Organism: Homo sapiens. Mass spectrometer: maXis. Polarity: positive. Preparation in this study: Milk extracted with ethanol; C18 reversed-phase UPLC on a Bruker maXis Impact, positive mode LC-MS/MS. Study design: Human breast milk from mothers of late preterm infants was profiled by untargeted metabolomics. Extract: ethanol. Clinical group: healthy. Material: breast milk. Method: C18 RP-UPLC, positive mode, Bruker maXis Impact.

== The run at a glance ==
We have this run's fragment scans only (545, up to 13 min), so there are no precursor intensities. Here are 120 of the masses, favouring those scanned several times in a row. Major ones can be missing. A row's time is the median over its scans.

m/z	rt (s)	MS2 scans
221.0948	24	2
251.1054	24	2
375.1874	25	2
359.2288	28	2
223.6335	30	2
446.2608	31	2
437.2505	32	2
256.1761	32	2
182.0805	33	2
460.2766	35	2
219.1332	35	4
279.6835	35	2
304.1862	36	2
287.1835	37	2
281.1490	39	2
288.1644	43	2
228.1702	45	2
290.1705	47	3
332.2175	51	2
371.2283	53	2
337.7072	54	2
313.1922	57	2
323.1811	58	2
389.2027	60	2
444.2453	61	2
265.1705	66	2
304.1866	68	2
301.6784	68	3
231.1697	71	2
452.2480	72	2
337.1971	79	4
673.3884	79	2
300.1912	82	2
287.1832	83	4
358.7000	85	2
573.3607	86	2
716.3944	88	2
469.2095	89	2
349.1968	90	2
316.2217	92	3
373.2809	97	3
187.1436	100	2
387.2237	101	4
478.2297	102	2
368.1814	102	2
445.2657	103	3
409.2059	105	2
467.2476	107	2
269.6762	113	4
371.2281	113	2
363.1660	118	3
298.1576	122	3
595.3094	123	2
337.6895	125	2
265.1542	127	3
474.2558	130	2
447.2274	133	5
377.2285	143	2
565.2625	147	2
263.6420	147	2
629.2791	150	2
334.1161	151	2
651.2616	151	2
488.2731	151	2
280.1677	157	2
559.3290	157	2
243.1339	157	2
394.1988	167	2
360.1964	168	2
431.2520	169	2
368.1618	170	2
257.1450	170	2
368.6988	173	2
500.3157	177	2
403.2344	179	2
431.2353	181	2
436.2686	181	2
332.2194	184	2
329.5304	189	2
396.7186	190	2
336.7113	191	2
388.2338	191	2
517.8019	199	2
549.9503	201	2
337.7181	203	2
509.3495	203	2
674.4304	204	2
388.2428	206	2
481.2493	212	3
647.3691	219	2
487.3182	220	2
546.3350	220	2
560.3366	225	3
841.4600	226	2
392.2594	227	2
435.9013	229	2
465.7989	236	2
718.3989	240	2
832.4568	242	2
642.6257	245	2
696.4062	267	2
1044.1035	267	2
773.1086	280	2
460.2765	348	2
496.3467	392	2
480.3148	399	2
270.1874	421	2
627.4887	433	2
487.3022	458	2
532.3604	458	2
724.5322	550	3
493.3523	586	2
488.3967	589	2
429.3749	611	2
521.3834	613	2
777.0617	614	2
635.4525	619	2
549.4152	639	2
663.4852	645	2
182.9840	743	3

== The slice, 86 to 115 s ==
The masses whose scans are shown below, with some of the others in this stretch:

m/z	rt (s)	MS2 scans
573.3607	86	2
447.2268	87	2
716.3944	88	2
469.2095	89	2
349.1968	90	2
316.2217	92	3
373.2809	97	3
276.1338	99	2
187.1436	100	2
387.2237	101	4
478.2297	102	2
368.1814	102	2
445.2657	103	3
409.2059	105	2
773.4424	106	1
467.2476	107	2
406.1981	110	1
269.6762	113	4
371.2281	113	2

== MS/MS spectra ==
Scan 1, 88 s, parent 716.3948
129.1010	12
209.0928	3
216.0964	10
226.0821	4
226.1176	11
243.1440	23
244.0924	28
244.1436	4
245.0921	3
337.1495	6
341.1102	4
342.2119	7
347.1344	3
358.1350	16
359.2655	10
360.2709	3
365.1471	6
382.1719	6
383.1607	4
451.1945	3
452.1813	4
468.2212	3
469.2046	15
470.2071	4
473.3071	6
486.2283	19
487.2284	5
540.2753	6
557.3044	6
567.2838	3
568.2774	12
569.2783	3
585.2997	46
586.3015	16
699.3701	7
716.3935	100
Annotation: Likely formula C30H53N9O11 ([M+H]+, ion C30H54N9O11+).
Fragment ions:
- 216.0964 = C8H14N3O4+
- 226.1176 = C10H16N3O3+
- 243.1440 = C10H19N4O3+
- 244.1436 = C14H18N3O+
- 245.0921 = C13H13N2O3+
- 452.1813 = C13H26N9O9+
- 468.2212 = C23H34NO9+
- 567.2838 = C24H39N8O8+
- 716.3935 = C30H54N9O11+ precursor

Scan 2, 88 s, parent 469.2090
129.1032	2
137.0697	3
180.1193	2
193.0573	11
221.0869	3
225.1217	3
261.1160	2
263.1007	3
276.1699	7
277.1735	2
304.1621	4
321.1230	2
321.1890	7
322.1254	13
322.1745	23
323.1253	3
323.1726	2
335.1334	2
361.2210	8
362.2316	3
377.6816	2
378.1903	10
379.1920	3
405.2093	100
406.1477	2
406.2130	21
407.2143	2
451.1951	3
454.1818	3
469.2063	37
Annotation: Likely formula C19H34N4O6S ([M+Na]+, ion C19H34N4NaO6S+). Class: Polypeptides.
Fragment ions:
- 193.0573 = C7H10N2NaO3+
- 322.1254 = C14H21NNaO6+
- 322.1745 = C16H24N3O4+
- 469.2063 = C19H34N4NaO6S+ precursor

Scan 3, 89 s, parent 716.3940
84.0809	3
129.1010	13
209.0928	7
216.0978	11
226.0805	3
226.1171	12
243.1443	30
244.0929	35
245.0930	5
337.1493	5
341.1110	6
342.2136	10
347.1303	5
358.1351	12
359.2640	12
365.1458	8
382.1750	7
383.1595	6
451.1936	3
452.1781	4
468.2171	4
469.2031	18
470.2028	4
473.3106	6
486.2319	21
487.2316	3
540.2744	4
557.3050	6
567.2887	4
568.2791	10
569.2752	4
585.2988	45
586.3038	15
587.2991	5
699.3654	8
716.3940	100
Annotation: Likely formula C30H53N9O11 ([M+H]+, ion C30H54N9O11+).
Fragment ions:
- 84.0809 = C5H10N+
- 209.0928 = C13H11N3+•
- 226.0805 = C9H12N3O4+
- 226.1171 = C10H16N3O3+
- 243.1443 = C10H19N4O3+
- 452.1781 = C19H26N5O8+
- 470.2028 = C22H32NO10+
- 486.2319 = C23H36NO10+
- 568.2791 = C23H38N9O8+
- 569.2752 = C26H41N4O10+
- 587.2991 = C25H43N6O10+
- 699.3654 = C30H51N8O11+
- 716.3940 = C30H54N9O11+ precursor

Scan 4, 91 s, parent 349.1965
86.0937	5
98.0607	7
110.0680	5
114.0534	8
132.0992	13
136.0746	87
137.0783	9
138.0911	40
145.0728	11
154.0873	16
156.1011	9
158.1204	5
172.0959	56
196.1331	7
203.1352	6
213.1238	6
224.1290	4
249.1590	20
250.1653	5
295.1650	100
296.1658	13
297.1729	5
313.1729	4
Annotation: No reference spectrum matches. Candidate ion formulas, none certain: C15H29N2O7+, score 0.33. Low-mass fragments fit 138.0911 C8H12NO+.

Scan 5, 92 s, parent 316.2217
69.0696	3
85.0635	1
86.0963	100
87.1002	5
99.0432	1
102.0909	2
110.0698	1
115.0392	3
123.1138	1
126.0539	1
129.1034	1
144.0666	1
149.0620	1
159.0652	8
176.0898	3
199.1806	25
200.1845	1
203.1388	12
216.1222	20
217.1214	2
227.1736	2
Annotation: Likely formula C15H29N3O4 ([M+H]+, ion C15H30N3O4+). Class: Polypeptides.
Ranked candidates for C15H29N3O4 [M+H]+:
- Ile-Ile-Ala, CCC(C)C(N)C(=O)NC(C(=O)NC(C)C(=O)O)C(C)CC 0.08
- Leu-Leu-Ala, CC(C)CC(N)C(=O)NC(CC(C)C)C(=O)NC(C)C(=O)O 0.06
- Ile-Leu-Ala, CCC(C)C(N)C(=O)NC(CC(C)C)C(=O)NC(C)C(=O)O 0.06
- Leu-Ile-Ala, CCC(C)C(NC(=O)C(N)CC(C)C)C(=O)NC(C)C(=O)O 0.05
- none of these 0.75
Fragment ions:
- 86.0963 = C5H12N+
- 159.0652 = C7H11O4+
- 199.1806 = C11H23N2O+
- 203.1388 = C9H19N2O3+
- 216.1222 = C10H18NO4+

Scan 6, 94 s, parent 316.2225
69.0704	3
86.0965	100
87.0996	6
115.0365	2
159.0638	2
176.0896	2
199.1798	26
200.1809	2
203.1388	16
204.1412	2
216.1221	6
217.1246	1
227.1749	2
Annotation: Likely formula C15H29N3O4 ([M+H]+, ion C15H30N3O4+). Class: Polypeptides.
Ranked candidates for C15H29N3O4 [M+H]+:
- Ile-Ile-Ala, CCC(C)C(N)C(=O)NC(C(=O)NC(C)C(=O)O)C(C)CC 0.09
- Leu-Leu-Ala, CC(C)CC(N)C(=O)NC(CC(C)C)C(=O)NC(C)C(=O)O 0.06
- Ile-Leu-Ala, CCC(C)C(N)C(=O)NC(CC(C)C)C(=O)NC(C)C(=O)O 0.06
- Leu-Ile-Ala, CCC(C)C(NC(=O)C(N)CC(C)C)C(=O)NC(C)C(=O)O 0.05
- none of these 0.74
Fragment ions:
- 86.0965 = C5H12N+
- 199.1798 = C11H23N2O+
- 203.1388 = C9H19N2O3+
- 216.1221 = C10H18NO4+

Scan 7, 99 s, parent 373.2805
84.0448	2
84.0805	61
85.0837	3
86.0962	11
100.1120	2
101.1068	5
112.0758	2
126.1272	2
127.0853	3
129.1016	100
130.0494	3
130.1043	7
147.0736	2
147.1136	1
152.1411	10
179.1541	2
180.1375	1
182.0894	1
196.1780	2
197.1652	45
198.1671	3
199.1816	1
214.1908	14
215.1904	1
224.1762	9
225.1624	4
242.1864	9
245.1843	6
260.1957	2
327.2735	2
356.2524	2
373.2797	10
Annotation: Tentatively Leu-Lys-Leu, CC(C)CC(N)C(=O)NC(CCCCN)C(=O)NC(CC(C)C)C(=O)O or a related isomer (C18H36N4O4, [M+H]+). Class: Polypeptides.
Fragment ions:
- 84.0805 = C5H10N+
- 86.0962 = C5H12N+
- 101.1068 = C5H13N2+
- 197.1652 = C11H21N2O+
- 214.1908 = C11H24N3O+
- 245.1843 = C12H25N2O3+
- 373.2797 = C18H37N4O4+ precursor

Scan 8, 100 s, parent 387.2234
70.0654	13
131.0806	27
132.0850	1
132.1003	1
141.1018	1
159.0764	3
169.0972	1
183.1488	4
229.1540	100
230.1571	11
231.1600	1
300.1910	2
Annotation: Likely formula C17H30N4O6 ([M+H]+, ion C17H31N4O6+). Class: Polypeptides.
Ranked candidates for C17H30N4O6 [M+H]+:
- CC(C)CC(NC(=O)C1CCCN1C(=O)C(C)NC(=O)C(N)CO)C(=O)O (in silico) 0.05
- CCC(C)C(NC(=O)C1CCCN1C(=O)C(C)NC(=O)C(N)CO)C(=O)O (in silico) 0.05
- none of these 0.90
Fragment ions:
- 70.0654 = C4H8N+
- 131.0806 = C5H11N2O2+
- 229.1540 = C11H21N2O3+

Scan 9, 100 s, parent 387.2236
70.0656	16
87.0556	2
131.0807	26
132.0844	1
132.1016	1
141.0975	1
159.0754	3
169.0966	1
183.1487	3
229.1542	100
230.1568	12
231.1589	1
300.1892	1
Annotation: Likely formula C17H30N4O6 ([M+H]+, ion C17H31N4O6+). Class: Polypeptides.
Ranked candidates for C17H30N4O6 [M+H]+:
- CC(C)CC(NC(=O)C1CCCN1C(=O)C(C)NC(=O)C(N)CO)C(=O)O (in silico) 0.05
- CCC(C)C(NC(=O)C1CCCN1C(=O)C(C)NC(=O)C(N)CO)C(=O)O (in silico) 0.05
- none of these 0.90
Fragment ions:
- 70.0656 = C4H8N+
- 131.0807 = C5H11N2O2+
- 229.1542 = C11H21N2O3+

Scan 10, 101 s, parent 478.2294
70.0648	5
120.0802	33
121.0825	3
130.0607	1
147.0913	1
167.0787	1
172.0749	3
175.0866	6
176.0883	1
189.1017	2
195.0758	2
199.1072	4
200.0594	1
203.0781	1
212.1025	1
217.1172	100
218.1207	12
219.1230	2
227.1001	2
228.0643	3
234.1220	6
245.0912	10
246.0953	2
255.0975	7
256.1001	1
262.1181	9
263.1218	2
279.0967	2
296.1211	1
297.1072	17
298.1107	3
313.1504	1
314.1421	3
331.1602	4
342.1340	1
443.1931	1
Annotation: Likely formula C22H31N5O7 ([M+H]+, ion C22H32N5O7+). Class: Polypeptides.
Ranked candidates for C22H31N5O7 [M+H]+:
- CC(O)C(NC(=O)C1CCCN1C(=O)C(CC(N)=O)NC(=O)C(N)Cc1ccccc1)C(=O)O (in silico) 0.20
- none of these 0.80
Fragment ions:
- 70.0648 = C4H8N+
- 120.0802 = C8H10N+
- 175.0866 = C10H11N2O+
- 199.1072 = C9H15N2O3+
- 217.1172 = C9H17N2O4+
- 234.1220 = C12H16N3O2+
- 245.0912 = C13H13N2O3+
- 255.0975 = C11H15N2O5+
- 262.1181 = C13H16N3O3+
- 297.1072 = C13H17N2O6+

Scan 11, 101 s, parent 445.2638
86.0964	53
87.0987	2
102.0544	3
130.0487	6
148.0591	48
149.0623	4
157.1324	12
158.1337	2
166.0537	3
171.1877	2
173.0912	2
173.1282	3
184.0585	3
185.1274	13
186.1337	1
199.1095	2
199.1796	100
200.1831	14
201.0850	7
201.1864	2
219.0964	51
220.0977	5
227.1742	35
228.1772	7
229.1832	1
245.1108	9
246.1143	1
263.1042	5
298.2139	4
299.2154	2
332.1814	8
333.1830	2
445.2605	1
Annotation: Likely formula C20H36N4O7 ([M+H]+, ion C20H37N4O7+).
Fragment ions:
- 86.0964 = C5H12N+
- 130.0487 = C5H8NO3+
- 148.0591 = C5H10NO4+
- 157.1324 = C8H17N2O+
- 185.1274 = C9H17N2O2+
- 199.1796 = C11H23N2O+
- 201.0850 = C8H13N2O4+
- 219.0964 = C8H15N2O5+
- 227.1742 = C12H23N2O2+
- 245.1108 = C10H17N2O5+
- 445.2605 = C20H37N4O7+ precursor

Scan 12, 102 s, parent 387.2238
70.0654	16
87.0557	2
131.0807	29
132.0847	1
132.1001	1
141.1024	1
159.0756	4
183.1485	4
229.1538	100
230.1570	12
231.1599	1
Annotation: Likely formula C17H30N4O6 ([M+H]+, ion C17H31N4O6+). Class: Polypeptides.
Ranked candidates for C17H30N4O6 [M+H]+:
- CC(C)CC(NC(=O)C1CCCN1C(=O)C(C)NC(=O)C(N)CO)C(=O)O (in silico) 0.05
- CCC(C)C(NC(=O)C1CCCN1C(=O)C(C)NC(=O)C(N)CO)C(=O)O (in silico) 0.05
- none of these 0.90
Fragment ions:
- 70.0654 = C4H8N+
- 131.0807 = C5H11N2O2+
- 229.1538 = C11H21N2O3+

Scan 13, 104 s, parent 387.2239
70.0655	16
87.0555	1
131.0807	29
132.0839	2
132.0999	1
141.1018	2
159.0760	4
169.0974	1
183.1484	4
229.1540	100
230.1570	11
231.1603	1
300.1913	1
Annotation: Likely formula C17H30N4O6 ([M+H]+, ion C17H31N4O6+). Class: Polypeptides.
Ranked candidates for C17H30N4O6 [M+H]+:
- CC(C)CC(NC(=O)C1CCCN1C(=O)C(C)NC(=O)C(N)CO)C(=O)O (in silico) 0.05
- CCC(C)C(NC(=O)C1CCCN1C(=O)C(C)NC(=O)C(N)CO)C(=O)O (in silico) 0.05
- none of these 0.90
Fragment ions:
- 70.0655 = C4H8N+
- 131.0807 = C5H11N2O2+
- 229.1540 = C11H21N2O3+

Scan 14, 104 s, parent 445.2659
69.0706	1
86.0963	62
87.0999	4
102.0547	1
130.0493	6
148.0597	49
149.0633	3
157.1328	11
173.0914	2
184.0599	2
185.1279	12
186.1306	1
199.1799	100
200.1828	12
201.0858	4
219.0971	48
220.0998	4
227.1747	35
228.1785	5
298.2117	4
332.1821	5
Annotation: Likely formula C20H36N4O7 ([M+H]+, ion C20H37N4O7+).
Fragment ions:
- 86.0963 = C5H12N+
- 130.0493 = C5H8NO3+
- 148.0597 = C5H10NO4+
- 157.1328 = C8H17N2O+
- 185.1279 = C9H17N2O2+
- 199.1799 = C11H23N2O+
- 201.0858 = C8H13N2O4+
- 219.0971 = C8H15N2O5+
- 227.1747 = C12H23N2O2+

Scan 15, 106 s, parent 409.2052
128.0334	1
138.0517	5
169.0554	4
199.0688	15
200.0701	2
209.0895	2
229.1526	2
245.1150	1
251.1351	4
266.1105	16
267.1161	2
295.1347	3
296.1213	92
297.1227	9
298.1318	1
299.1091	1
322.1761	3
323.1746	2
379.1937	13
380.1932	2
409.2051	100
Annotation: Appears at about the same time as scan 8, and together they fit one molecule, C17H30N4O6, as [M+H]+ there and [M+Na]+ here. The ion is then C17H30N4NaO6+.
Ranked candidates for C17H30N4O6 [M+Na]+:
- CC(C)CC(NC(=O)C1CCCN1C(=O)C(C)NC(=O)C(N)CO)C(=O)O (in silico) 0.11
- CCC(C)C(NC(=O)C1CCCN1C(=O)C(C)NC(=O)C(N)CO)C(=O)O (in silico) 0.10
- none of these 0.79
Fragment ions:
- 138.0517 = C5H9NNaO2+
- 199.0688 = C6H12N2NaO4+
- 379.1937 = C16H28N4NaO5+
- 409.2051 = C17H30N4NaO6+ precursor

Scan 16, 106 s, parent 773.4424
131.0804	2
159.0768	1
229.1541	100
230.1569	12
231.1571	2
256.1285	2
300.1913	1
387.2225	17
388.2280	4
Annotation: Comes out with scan 8, and together they fit one molecule, C17H30N4O6, as [M+H]+ there and [2M+H]+ here. That would make the ion C34H61N8O12+.
Fragment ions:
- 229.1541 = C11H21N2O3+

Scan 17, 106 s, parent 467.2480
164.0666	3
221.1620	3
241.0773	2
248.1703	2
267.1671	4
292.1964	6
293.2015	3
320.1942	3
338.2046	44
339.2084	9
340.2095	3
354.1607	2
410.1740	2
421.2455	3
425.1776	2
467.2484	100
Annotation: Appears at about the same time as scan 11, and the two masses fit one molecule, C20H36N4O7, as [M+H]+ there and [M+Na]+ here. The ion is then C20H36N4NaO7+.
Fragment ions:
- 221.1620 = C11H22N2NaO+
- 248.1703 = C12H23N3NaO+
- 292.1964 = C14H27N3NaO2+
- 354.1607 = C14H25N3NaO6+
- 467.2484 = C20H36N4NaO7+ precursor

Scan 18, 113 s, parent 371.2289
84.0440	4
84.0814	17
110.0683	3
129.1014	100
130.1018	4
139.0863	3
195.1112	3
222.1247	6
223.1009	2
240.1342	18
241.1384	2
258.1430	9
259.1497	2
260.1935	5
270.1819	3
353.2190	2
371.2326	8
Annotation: Composition C17H31N4O5+; not identified further.
Ranked candidates:
- Glu-Lys-Leu, CC(C)CC(NC(=O)C(CCCCN)NC(=O)C(N)CCC(=O)O)C(=O)O as [M+H-H2O]+ 0.06
- CC(C)CC(NC(=O)C(CCCCN)NC(=O)C1CCC(=O)N1)C(=O)O as [M+H]+ (in silico) 0.04
- Glu-Lys-Ile, CCC(C)C(NC(=O)C(CCCCN)NC(=O)C(N)CCC(=O)O)C(=O)O as [M+H-H2O]+ 0.04
- none of these 0.86
Fragment ions:
- 84.0814 = C5H10N+
- 258.1430 = C11H20N3O4+

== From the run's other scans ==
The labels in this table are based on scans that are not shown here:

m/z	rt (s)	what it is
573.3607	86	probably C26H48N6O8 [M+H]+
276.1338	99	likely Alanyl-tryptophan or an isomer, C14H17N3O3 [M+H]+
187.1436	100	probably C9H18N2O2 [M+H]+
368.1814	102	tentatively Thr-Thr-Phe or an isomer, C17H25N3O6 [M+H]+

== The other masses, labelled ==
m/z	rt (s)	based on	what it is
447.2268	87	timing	probably [M+H]+ of the molecule that gives 469.2095 (C19H34N4O6S)
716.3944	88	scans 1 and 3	probably C30H53N9O11 [M+H]+
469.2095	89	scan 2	probably C19H34N4O6S [M+Na]+
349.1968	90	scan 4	not assigned
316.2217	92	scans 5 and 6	probably C15H29N3O4 [M+H]+
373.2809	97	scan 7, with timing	tentatively Leu-Lys-Leu or an isomer, C18H36N4O4 [M+H]+, though it may just be [2M+H]+ of the molecule that gives 187.1436 (C9H18N2O2)
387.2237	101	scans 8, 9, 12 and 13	probably C17H30N4O6 [M+H]+
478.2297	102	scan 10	probably C22H31N5O7 [M+H]+
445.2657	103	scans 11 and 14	probably C20H36N4O7 [M+H]+
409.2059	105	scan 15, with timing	probably [M+Na]+ of the molecule that gives 387.2237 (C17H30N4O6)
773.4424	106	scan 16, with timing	probably [2M+H]+ of the molecule that gives 387.2237 (C17H30N4O6)
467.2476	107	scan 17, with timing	probably [M+Na]+ of the molecule that gives 445.2657 (C20H36N4O7)
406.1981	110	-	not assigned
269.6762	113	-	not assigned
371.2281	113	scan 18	C17H31N4O5+

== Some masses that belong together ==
- At 89 s, 2 masses probably come from one molecule, C19H34N4O6S: 469.2095 [M+Na]+ and 447.2268 [M+H]+.
- At 101 s, 3 masses probably come from one molecule, C17H30N4O6: 387.2237 [M+H]+, 409.2059 [M+Na]+ and 773.4424 [2M+H]+.
- At 103 s, 2 masses probably come from one molecule, C20H36N4O7: 445.2657 [M+H]+ and 467.2476 [M+Na]+.